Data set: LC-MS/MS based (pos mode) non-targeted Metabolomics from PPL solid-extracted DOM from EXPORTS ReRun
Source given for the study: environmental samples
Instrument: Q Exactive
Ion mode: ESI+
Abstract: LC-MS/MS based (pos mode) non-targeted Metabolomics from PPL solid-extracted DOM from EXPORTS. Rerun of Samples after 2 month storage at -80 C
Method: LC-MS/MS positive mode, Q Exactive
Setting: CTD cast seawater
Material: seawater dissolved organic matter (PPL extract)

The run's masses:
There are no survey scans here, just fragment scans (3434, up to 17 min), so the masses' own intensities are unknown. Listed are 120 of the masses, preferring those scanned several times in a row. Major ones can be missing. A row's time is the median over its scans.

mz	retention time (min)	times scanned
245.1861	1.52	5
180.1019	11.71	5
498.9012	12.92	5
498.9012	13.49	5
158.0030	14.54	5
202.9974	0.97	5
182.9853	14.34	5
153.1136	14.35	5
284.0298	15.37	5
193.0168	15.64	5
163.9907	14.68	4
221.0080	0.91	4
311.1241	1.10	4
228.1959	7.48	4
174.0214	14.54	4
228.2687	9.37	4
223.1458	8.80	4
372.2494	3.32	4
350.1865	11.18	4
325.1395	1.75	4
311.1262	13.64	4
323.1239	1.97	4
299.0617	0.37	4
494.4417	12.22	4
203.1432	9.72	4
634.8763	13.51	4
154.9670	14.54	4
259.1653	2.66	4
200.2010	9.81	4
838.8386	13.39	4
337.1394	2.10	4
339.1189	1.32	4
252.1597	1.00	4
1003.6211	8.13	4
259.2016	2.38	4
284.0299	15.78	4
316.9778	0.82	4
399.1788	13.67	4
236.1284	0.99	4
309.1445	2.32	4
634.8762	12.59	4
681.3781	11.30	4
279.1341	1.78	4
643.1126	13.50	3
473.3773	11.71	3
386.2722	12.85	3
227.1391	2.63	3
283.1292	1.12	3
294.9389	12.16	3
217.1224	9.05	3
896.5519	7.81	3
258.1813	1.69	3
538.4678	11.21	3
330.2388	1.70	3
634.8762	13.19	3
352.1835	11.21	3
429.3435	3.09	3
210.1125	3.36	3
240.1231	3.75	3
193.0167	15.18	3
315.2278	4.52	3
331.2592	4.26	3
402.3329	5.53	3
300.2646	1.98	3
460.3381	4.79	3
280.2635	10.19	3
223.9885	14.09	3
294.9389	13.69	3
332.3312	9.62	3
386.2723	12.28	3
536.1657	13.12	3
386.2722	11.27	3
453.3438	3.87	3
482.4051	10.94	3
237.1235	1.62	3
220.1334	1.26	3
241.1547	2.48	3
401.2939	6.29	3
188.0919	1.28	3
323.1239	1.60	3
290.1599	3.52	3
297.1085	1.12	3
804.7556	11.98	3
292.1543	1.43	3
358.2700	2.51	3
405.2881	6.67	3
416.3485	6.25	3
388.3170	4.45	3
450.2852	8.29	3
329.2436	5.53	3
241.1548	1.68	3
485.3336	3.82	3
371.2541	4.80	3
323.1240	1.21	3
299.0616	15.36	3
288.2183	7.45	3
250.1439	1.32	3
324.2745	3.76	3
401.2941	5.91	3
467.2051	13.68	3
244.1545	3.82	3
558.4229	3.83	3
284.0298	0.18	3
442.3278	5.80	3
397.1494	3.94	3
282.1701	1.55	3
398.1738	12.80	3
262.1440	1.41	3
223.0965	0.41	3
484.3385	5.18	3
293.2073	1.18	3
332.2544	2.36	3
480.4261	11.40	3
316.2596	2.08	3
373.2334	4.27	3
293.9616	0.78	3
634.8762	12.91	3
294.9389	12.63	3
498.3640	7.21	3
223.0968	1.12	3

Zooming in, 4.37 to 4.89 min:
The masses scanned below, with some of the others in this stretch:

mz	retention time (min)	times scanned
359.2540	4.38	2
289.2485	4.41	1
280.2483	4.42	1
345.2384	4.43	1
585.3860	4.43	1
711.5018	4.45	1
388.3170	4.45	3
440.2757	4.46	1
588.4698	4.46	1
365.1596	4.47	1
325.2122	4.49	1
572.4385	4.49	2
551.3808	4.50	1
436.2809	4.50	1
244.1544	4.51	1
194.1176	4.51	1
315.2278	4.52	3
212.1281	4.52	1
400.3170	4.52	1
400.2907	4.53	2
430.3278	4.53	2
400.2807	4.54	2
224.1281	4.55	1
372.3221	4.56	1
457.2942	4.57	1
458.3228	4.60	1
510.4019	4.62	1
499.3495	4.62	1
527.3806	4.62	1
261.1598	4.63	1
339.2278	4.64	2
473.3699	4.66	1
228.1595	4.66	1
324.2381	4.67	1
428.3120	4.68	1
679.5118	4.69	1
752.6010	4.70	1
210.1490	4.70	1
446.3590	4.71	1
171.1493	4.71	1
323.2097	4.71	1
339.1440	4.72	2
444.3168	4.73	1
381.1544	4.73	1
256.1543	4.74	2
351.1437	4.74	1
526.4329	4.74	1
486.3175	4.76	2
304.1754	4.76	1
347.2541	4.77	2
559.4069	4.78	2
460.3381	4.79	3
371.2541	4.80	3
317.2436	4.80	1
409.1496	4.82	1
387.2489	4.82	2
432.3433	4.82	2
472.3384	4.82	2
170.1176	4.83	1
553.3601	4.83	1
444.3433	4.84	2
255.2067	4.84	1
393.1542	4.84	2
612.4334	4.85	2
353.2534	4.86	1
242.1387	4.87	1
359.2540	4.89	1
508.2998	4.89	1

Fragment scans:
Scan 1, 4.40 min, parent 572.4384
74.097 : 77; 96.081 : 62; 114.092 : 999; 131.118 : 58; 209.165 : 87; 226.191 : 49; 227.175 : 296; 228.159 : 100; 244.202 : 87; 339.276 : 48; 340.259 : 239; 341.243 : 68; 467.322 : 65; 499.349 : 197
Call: Tentative composition C29H58N5O6+. Another ion of the same compound would help confirm this.
Peak assignments: m/z 74.097 C4H12N+ | m/z 96.081 C6H10N+ | m/z 114.092 C6H12NO+ | m/z 131.118 C6H15N2O+ | m/z 209.165 C12H21N2O+ | m/z 227.175 C12H23N2O2+ | m/z 228.159 C12H22NO3+ | m/z 244.202 C12H26N3O2+ | m/z 339.276 C18H35N4O2+ | m/z 340.259 C18H34N3O3+ | m/z 499.349 C25H47N4O6+ (C4H11N lost)

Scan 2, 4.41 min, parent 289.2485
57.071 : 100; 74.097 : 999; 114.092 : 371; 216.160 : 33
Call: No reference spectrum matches. Ranked ion formulas (unconfirmed): C15H33N2O3+, score 0.77. Top candidate: [M+H]+ of C15H32N2O3. Assuming C15H33N2O3+: fragments: 114.092 C6H12NO+, 74.097 C4H12N+, 57.071 C4H9+.

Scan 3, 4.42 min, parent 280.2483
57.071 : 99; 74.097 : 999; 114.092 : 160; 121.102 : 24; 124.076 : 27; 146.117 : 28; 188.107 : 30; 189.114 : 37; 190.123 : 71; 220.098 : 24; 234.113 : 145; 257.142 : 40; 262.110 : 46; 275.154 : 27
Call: Tentative composition C14H34NO4+. Another ion of the same compound would help confirm this.
Peak assignments: m/z 57.071 C4H9+ | m/z 74.097 C4H12N+ | m/z 114.092 C6H12NO+

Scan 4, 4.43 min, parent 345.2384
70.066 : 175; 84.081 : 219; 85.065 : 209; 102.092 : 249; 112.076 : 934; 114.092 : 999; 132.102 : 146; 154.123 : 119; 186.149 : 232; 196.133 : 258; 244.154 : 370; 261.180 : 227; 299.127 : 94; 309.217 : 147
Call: Likely formula C17H32N2O5 ([M+H]+, ion C17H33N2O5+).
Peak assignments: m/z 70.066 C4H8N+ | m/z 84.081 C5H10N+ | m/z 85.065 C5H9O+ | m/z 102.092 C5H12NO+ | m/z 112.076 C6H10NO+ | m/z 114.092 C6H12NO+ | m/z 132.102 C6H14NO2+ | m/z 154.123 C9H16NO+ | m/z 186.149 C10H20NO2+ | m/z 196.133 C11H18NO2+ | m/z 244.154 C12H22NO4+

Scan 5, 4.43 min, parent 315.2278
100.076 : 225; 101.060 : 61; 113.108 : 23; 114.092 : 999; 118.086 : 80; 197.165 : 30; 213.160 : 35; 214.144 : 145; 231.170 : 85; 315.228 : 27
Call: Likely formula C16H30N2O4 ([M+H]+, ion C16H31N2O4+).
Peak assignments: m/z 100.076 C5H10NO+ | m/z 101.060 C5H9O2+ | m/z 114.092 C6H12NO+ | m/z 118.086 C5H12NO2+ | m/z 214.144 C11H20NO3+ | m/z 231.170 C11H23N2O3+ (C5H8O lost) | m/z 315.228 C16H31N2O4+ (precursor)

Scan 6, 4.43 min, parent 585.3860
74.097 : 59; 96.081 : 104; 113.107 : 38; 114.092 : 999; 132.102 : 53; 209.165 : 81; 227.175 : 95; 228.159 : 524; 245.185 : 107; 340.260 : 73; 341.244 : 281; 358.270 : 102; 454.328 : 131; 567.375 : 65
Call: Likely formula C29H52N4O8 ([M+H]+, ion C29H53N4O8+).
Peak assignments: m/z 74.097 C4H12N+ | m/z 96.081 C6H10N+ | m/z 114.092 C6H12NO+ | m/z 132.102 C6H14NO2+ | m/z 209.165 C12H21N2O+ | m/z 227.175 C12H23N2O2+ | m/z 228.159 C12H22NO3+ | m/z 340.260 C18H34N3O3+ | m/z 341.244 C18H33N2O4+ | m/z 454.328 C24H44N3O5+ | m/z 567.375 C29H51N4O7+ (H2O lost)

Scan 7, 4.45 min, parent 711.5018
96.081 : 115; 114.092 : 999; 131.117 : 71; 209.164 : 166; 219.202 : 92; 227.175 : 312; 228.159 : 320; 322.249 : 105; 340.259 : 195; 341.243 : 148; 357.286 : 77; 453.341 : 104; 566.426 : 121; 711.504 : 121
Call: Tentative composition C36H67N6O8+.
Structure candidates for C36H66N6O8 [M+H]+, most likely first: NC(=O)CCCCCNC(=O)CCCCCNC(=O)CCCCCNC(=O)CCCCCNC(=O)CCCCCNC(=O)CCCCC(=O)O (in silico), p=0.10 | none of these, p=0.90
Peak assignments: m/z 96.081 C6H10N+ | m/z 114.092 C6H12NO+ | m/z 209.164 C10H19N5+• | m/z 227.175 C12H23N2O2+ | m/z 228.159 C12H22NO3+ | m/z 322.249 C18H32N3O2+ | m/z 340.259 C16H32N6O2+• | m/z 341.243 C16H31N5O3+• | m/z 453.341 C19H45N6O6+ | m/z 711.504 C36H67N6O8+ (precursor)

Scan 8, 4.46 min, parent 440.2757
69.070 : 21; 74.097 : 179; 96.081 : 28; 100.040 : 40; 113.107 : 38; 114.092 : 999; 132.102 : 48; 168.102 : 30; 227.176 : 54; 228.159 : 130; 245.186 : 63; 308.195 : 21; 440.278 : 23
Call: Tentative composition C22H38N3O6+. Another ion of the same compound would help confirm this.
Peak assignments: m/z 74.097 C4H12N+ | m/z 100.040 C4H6NO2+ | m/z 114.092 C6H12NO+ | m/z 132.102 C6H14NO2+ | m/z 227.176 C12H23N2O2+ | m/z 228.159 C12H22NO3+ | m/z 440.278 C22H38N3O6+ (precursor)

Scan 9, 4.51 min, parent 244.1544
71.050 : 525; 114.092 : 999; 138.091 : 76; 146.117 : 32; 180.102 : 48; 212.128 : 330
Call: The ion is C12H22NO4+.
Peak assignments: m/z 71.050 C4H7O+ | m/z 114.092 C6H12NO+ | m/z 138.091 C8H12NO+ | m/z 180.102 C10H14NO2+ | m/z 212.128 C11H18NO3+ (CH4O lost)

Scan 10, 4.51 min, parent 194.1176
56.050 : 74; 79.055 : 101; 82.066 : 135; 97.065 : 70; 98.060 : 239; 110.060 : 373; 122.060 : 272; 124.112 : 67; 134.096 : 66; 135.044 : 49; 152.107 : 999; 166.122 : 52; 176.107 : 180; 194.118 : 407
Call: The ion is C11H16NO2+.
Peak assignments: m/z 56.050 C3H6N+ | m/z 79.055 C6H7+ | m/z 82.066 C5H8N+ | m/z 97.065 C6H9O+ (C5H7NO lost) | m/z 98.060 C5H8NO+ (C6H8O lost) | m/z 110.060 C6H8NO+ (C5H8O lost) | m/z 122.060 C7H8NO+ (C4H8O lost) | m/z 124.112 C8H14N+ (C3H2O2 lost) | m/z 134.096 C9H12N+ (C2H4O2 lost) | m/z 135.044 C8H7O2+ (C3H9N lost) | m/z 152.107 C9H14NO+ (C2H2O lost) | m/z 166.122 C10H16NO+ (CO lost) | m/z 176.107 C11H14NO+ (H2O lost) | m/z 194.118 C11H16NO2+ (precursor)

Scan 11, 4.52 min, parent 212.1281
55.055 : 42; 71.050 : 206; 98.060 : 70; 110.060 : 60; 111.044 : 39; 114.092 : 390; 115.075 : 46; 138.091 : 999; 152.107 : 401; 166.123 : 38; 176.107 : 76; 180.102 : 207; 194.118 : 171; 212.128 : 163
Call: The ion is C11H18NO3+. Another ion of the same compound would help confirm this.
Peak assignments: m/z 55.055 C4H7+ | m/z 71.050 C4H7O+ | m/z 98.060 C5H8NO+ | m/z 110.060 C6H8NO+ | m/z 114.092 C6H12NO+ (C5H6O2 lost) | m/z 115.075 C6H11O2+ (C5H7NO lost) | m/z 138.091 C8H12NO+ (C3H6O2 lost) | m/z 152.107 C9H14NO+ (C2H4O2 lost) | m/z 176.107 C11H14NO+ (2 H2O lost) | m/z 180.102 C10H14NO2+ (CH4O lost) | m/z 194.118 C11H16NO2+ (H2O lost) | m/z 212.128 C11H18NO3+ (precursor)

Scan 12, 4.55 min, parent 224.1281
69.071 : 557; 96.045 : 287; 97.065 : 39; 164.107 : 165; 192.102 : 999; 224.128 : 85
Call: The ion is C12H18NO3+.
Peak assignments: m/z 69.071 C5H9+ | m/z 96.045 C5H6NO+ | m/z 164.107 C10H14NO+ (C2H4O2 lost) | m/z 192.102 C11H14NO2+ (CH4O lost) | m/z 224.128 C12H18NO3+ (precursor)

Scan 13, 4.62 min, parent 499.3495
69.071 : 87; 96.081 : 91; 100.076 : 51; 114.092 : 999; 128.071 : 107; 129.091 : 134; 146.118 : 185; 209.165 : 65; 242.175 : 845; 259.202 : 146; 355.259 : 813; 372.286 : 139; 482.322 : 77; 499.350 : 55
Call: Likely formula C25H46N4O6 ([M+H]+, ion C25H47N4O6+).
Peak assignments: m/z 69.071 C5H9+ | m/z 96.081 C6H10N+ | m/z 100.076 C5H10NO+ | m/z 114.092 C6H12NO+ | m/z 128.071 C6H10NO2+ | m/z 129.091 C7H13O2+ | m/z 146.118 C7H16NO2+ | m/z 209.165 C12H21N2O+ | m/z 242.175 C13H24NO3+ | m/z 259.202 C13H27N2O3+ | m/z 372.286 C19H38N3O4+ | m/z 499.350 C25H47N4O6+ (precursor)

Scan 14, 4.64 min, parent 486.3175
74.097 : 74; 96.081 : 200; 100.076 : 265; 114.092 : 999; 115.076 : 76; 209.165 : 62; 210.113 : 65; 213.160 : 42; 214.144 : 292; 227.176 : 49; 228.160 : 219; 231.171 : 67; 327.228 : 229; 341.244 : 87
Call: The ion is C24H44N3O7+. May be an in-source fragment.
Peak assignments: m/z 74.097 C4H12N+ | m/z 96.081 C6H10N+ | m/z 100.076 C5H10NO+ | m/z 114.092 C6H12NO+ | m/z 115.076 C6H11O2+ | m/z 209.165 C12H21N2O+ | m/z 210.113 C11H16NO3+ | m/z 213.160 C11H21N2O2+ | m/z 214.144 C11H20NO3+ | m/z 227.176 C12H23N2O2+ | m/z 228.160 C12H22NO3+ | m/z 231.171 C11H23N2O3+ | m/z 327.228 C17H31N2O4+ | m/z 341.244 C18H33N2O4+

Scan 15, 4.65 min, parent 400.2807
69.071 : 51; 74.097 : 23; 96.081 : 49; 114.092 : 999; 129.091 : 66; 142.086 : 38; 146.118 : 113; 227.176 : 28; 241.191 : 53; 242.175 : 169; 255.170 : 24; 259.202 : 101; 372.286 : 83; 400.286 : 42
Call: Likely formula C20H37N3O5 ([M+H]+, ion C20H38N3O5+).
Structure candidates for C20H37N3O5 [M+H]+, most likely first: COC(=O)CCCCCNC(=O)CCCCCNC(=O)CCCCCNC=O (in silico), p=0.17 | none of these, p=0.83
Peak assignments: m/z 69.071 C5H9+ | m/z 96.081 C6H10N+ | m/z 114.092 C6H12NO+ | m/z 129.091 C7H13O2+ | m/z 146.118 C7H16NO2+ | m/z 241.191 C13H25N2O2+ | m/z 242.175 C13H24NO3+ | m/z 259.202 C13H27N2O3+ | m/z 372.286 C19H38N3O4+ (CO lost) | m/z 400.286 C20H38N3O5+ (precursor)

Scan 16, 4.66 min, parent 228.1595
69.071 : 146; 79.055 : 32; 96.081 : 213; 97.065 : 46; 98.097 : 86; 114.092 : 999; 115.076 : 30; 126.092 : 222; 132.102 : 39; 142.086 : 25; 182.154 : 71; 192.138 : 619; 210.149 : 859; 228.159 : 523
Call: The ion is C12H22NO3+. May be an in-source fragment.
Peak assignments: m/z 69.071 C5H9+ | m/z 96.081 C6H10N+ | m/z 97.065 C6H9O+ | m/z 98.097 C6H12N+ | m/z 114.092 C6H12NO+ | m/z 126.092 C7H12NO+ | m/z 182.154 C11H20NO+ (CH2O2 lost) | m/z 192.138 C12H18NO+ (2 H2O lost) | m/z 210.149 C12H20NO2+ (H2O lost) | m/z 228.159 C12H22NO3+ (precursor)

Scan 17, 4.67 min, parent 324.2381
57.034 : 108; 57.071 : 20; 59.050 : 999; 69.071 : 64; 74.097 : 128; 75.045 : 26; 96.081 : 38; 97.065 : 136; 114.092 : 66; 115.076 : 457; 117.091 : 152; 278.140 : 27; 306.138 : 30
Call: Likely formula C15H30O6 ([M+NH4]+, ion C15H34NO6+).
Peak assignments: m/z 57.034 C3H5O+ | m/z 59.050 C3H7O+ | m/z 69.071 C5H9+ | m/z 97.065 C6H9O+ | m/z 115.076 C6H11O2+ | m/z 117.091 C6H13O2+

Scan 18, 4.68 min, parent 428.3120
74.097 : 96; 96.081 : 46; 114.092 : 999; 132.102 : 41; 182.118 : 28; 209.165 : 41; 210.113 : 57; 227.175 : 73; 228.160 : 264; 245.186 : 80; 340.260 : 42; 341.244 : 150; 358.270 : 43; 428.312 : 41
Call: Likely formula C22H41N3O5 ([M+H]+, ion C22H42N3O5+).
Peak assignments: m/z 74.097 C4H12N+ | m/z 96.081 C6H10N+ | m/z 114.092 C6H12NO+ | m/z 132.102 C6H14NO2+ | m/z 209.165 C12H21N2O+ | m/z 210.113 C11H16NO3+ | m/z 227.175 C12H23N2O2+ | m/z 228.160 C12H22NO3+ | m/z 245.186 C12H25N2O3+ | m/z 340.260 C18H34N3O3+ (C4H8O2 lost) | m/z 341.244 C18H33N2O4+ (C4H9NO lost) | m/z 428.312 C22H42N3O5+ (precursor)

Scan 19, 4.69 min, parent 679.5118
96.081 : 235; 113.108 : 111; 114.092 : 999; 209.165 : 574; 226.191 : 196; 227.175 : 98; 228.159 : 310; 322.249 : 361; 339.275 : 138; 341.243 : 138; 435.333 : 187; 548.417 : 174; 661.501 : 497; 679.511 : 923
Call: The ion is C36H67N6O6+.
Peak assignments: m/z 96.081 C6H10N+ | m/z 113.108 C6H13N2+ | m/z 114.092 C6H12NO+ | m/z 209.165 C12H21N2O+ | m/z 226.191 C12H24N3O+ | m/z 227.175 C12H23N2O2+ | m/z 228.159 C12H22NO3+ | m/z 339.275 C18H35N4O2+ | m/z 435.333 C24H43N4O3+ | m/z 548.417 C30H54N5O4+ | m/z 661.501 C36H65N6O5+ (H2O lost) | m/z 679.511 C36H67N6O6+ (precursor)

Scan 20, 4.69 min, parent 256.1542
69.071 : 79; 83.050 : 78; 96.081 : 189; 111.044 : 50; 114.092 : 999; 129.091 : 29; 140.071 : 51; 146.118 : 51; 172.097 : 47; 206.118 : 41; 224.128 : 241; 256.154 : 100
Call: The ion is C13H22NO4+.
Peak assignments: m/z 69.071 C5H9+ | m/z 83.050 C5H7O+ | m/z 96.081 C6H10N+ | m/z 111.044 C6H7O2+ | m/z 114.092 C6H12NO+ | m/z 140.071 C7H10NO2+ | m/z 146.118 C7H16NO2+ | m/z 172.097 C8H14NO3+ (C5H8O lost) | m/z 206.118 C12H16NO2+ | m/z 224.128 C12H18NO3+ (CH4O lost) | m/z 256.154 C13H22NO4+ (precursor)

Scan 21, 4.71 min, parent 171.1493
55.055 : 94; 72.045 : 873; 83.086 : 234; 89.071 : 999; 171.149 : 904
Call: Likely formula C9H18N2O ([M+H]+, ion C9H19N2O+).
Structure candidates for C9H18N2O [M+H]+, most likely first: 3-Cyclohexyl-1,1-dimethylurea, CN(C)C(=O)NC1CCCCC1, p=0.14 | none of these, p=0.86
Peak assignments: m/z 55.055 C4H7+ | m/z 72.045 C3H6NO+ (C6H13N lost) | m/z 83.086 C6H11+ (C3H8N2O lost) | m/z 89.071 C3H9N2O+ (C6H10 lost) | m/z 171.149 C9H19N2O+ (precursor)

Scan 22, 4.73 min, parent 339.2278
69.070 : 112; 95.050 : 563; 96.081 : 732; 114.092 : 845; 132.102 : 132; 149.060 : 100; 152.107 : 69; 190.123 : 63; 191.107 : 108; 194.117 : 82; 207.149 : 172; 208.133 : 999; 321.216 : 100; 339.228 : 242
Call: The ion is C18H31N2O4+.
Peak assignments: m/z 69.070 C5H9+ | m/z 95.050 C6H7O+ | m/z 96.081 C6H10N+ | m/z 114.092 C6H12NO+ | m/z 132.102 C6H14NO2+ | m/z 149.060 C9H9O2+ | m/z 152.107 C9H14NO+ | m/z 190.123 C12H16NO+ | m/z 191.107 C12H15O2+ | m/z 194.117 C11H16NO2+ | m/z 207.149 C12H19N2O+ | m/z 208.133 C12H18NO2+ | m/z 339.228 C18H31N2O4+ (precursor)

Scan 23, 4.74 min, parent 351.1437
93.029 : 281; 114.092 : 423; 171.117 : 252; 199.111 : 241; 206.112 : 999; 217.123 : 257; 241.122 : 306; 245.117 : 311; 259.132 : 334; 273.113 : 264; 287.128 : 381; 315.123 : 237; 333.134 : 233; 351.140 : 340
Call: Likely formula C18H22O7 ([M+H]+, ion C18H23O7+).
Peak assignments: m/z 171.117 C13H15+ | m/z 217.123 C14H17O2+ | m/z 273.113 C16H17O4+ (C2H6O3 lost) | m/z 287.128 C17H19O4+ (CH2O2 + H2O lost) | m/z 315.123 C18H19O5+ (2 H2O lost) | m/z 333.134 C18H21O6+ (H2O lost)

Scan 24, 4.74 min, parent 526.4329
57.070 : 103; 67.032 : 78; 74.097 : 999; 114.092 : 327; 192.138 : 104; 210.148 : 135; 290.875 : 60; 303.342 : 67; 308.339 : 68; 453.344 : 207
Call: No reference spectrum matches. No confident formula. Low-mass fragments fit 114.092 C6H12NO+, 74.097 C4H12N+, 57.070 C4H9+.

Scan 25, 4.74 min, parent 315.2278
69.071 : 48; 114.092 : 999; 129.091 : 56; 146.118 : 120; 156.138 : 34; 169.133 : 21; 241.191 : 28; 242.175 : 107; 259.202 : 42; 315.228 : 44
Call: Likely formula C16H30N2O4 ([M+H]+, ion C16H31N2O4+). Likely class: Fatty Acyls.
Structure candidates for C16H30N2O4 [M+H]+, most likely first: CCC(=O)NCCCCCC(=O)NCCCCCC(=O)OC (in silico), p=0.13 | none of these, p=0.87
Peak assignments: m/z 69.071 C5H9+ | m/z 114.092 C6H12NO+ | m/z 129.091 C7H13O2+ | m/z 146.118 C7H16NO2+ | m/z 242.175 C13H24NO3+ (C3H7NO lost) | m/z 259.202 C13H27N2O3+ (C3H4O lost) | m/z 315.228 C16H31N2O4+ (precursor)

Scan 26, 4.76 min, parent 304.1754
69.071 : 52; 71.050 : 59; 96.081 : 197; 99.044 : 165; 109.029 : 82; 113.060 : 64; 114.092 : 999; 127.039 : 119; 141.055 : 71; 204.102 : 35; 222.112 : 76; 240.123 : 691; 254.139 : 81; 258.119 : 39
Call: Likely formula C14H25NO6 ([M+H]+, ion C14H26NO6+).
Peak assignments: m/z 69.071 C5H9+ | m/z 71.050 C4H7O+ | m/z 96.081 C6H10N+ | m/z 99.044 C5H7O2+ | m/z 109.029 C6H5O2+ | m/z 113.060 C6H9O2+ | m/z 114.092 C6H12NO+ | m/z 127.039 C6H7O3+ | m/z 141.055 C7H9O3+ | m/z 240.123 C12H18NO4+ | m/z 254.139 C13H20NO4+

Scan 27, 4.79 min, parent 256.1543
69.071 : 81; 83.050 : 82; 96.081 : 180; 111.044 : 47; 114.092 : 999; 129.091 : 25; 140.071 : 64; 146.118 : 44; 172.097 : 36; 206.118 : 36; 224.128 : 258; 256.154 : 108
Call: The ion is C13H22NO4+.
Peak assignments: m/z 69.071 C5H9+ | m/z 83.050 C5H7O+ | m/z 96.081 C6H10N+ | m/z 111.044 C6H7O2+ | m/z 114.092 C6H12NO+ | m/z 140.071 C7H10NO2+ | m/z 146.118 C7H16NO2+ | m/z 224.128 C12H18NO3+ (CH4O lost) | m/z 256.154 C13H22NO4+ (precursor)

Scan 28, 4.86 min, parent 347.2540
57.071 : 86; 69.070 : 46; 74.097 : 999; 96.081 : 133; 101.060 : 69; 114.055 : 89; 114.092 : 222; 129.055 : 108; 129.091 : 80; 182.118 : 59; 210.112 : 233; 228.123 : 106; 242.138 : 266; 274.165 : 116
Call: Tentative composition C17H35N2O5+. Another ion of the same compound would help confirm this.
Peak assignments: m/z 57.071 C4H9+ | m/z 69.070 C5H9+ | m/z 74.097 C4H12N+ | m/z 96.081 C6H10N+ | m/z 101.060 C5H9O2+ | m/z 114.055 C5H8NO2+ | m/z 114.092 C6H12NO+ | m/z 129.055 C6H9O3+ | m/z 129.091 C7H13O2+ | m/z 182.118 C10H16NO2+ | m/z 274.165 C13H24NO5+ (C4H11N lost)

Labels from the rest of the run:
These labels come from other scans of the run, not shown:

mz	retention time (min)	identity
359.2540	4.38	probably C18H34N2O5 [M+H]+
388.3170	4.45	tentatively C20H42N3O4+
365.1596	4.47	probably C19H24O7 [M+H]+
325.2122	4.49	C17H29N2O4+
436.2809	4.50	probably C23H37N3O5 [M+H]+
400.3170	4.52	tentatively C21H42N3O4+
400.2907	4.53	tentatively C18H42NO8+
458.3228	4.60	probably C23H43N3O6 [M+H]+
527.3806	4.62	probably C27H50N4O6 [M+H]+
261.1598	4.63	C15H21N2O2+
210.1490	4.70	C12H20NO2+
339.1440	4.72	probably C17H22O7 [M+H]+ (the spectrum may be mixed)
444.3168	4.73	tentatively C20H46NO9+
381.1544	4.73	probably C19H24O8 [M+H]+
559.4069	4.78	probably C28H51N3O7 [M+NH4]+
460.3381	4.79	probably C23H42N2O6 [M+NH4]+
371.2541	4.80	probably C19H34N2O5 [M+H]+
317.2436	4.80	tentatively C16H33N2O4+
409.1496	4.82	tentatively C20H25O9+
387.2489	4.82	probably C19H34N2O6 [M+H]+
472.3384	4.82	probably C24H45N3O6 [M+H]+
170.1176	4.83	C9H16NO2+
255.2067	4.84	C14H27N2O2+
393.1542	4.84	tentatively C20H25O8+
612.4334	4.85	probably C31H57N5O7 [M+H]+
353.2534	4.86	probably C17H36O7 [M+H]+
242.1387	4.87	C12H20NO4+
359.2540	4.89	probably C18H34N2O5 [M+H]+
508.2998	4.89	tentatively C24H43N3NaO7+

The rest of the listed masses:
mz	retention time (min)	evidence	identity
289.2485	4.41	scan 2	not assigned
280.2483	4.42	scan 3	tentatively C14H34NO4+
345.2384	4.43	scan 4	probably C17H32N2O5 [M+H]+
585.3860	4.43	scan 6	probably C29H52N4O8 [M+H]+
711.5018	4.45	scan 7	tentatively C36H67N6O8+
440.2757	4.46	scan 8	tentatively C22H38N3O6+
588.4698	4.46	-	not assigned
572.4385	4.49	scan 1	tentatively C29H58N5O6+
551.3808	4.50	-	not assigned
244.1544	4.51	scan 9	C12H22NO4+
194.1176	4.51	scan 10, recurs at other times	C11H16NO2+ (perhaps background, or a peak's tail)
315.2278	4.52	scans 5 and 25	probably C16H30N2O4 [M+H]+
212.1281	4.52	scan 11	probably C11H18NO3+
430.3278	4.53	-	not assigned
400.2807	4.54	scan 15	probably C20H37N3O5 [M+H]+
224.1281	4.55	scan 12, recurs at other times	C12H18NO3+ (perhaps background, or a peak's tail)
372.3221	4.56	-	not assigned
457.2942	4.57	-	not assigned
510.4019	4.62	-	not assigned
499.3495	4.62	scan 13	probably C25H46N4O6 [M+H]+
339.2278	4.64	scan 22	C18H31N2O4+
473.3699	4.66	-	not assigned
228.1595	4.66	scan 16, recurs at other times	C12H22NO3+ (perhaps background, or a peak's tail)
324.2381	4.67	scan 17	probably C15H30O6 [M+NH4]+
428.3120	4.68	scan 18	probably C22H41N3O5 [M+H]+
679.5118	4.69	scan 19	C36H67N6O6+
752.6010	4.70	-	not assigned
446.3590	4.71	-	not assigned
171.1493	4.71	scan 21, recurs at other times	probably C9H18N2O [M+H]+ (perhaps background, or a peak's tail)
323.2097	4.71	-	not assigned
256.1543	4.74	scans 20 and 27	C13H22NO4+
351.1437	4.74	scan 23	probably C18H22O7 [M+H]+
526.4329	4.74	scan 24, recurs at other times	not assigned (perhaps background, or a peak's tail)
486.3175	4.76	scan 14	C24H44N3O7+
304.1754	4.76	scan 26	probably C14H25NO6 [M+H]+
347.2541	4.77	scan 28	tentatively C17H35N2O5+
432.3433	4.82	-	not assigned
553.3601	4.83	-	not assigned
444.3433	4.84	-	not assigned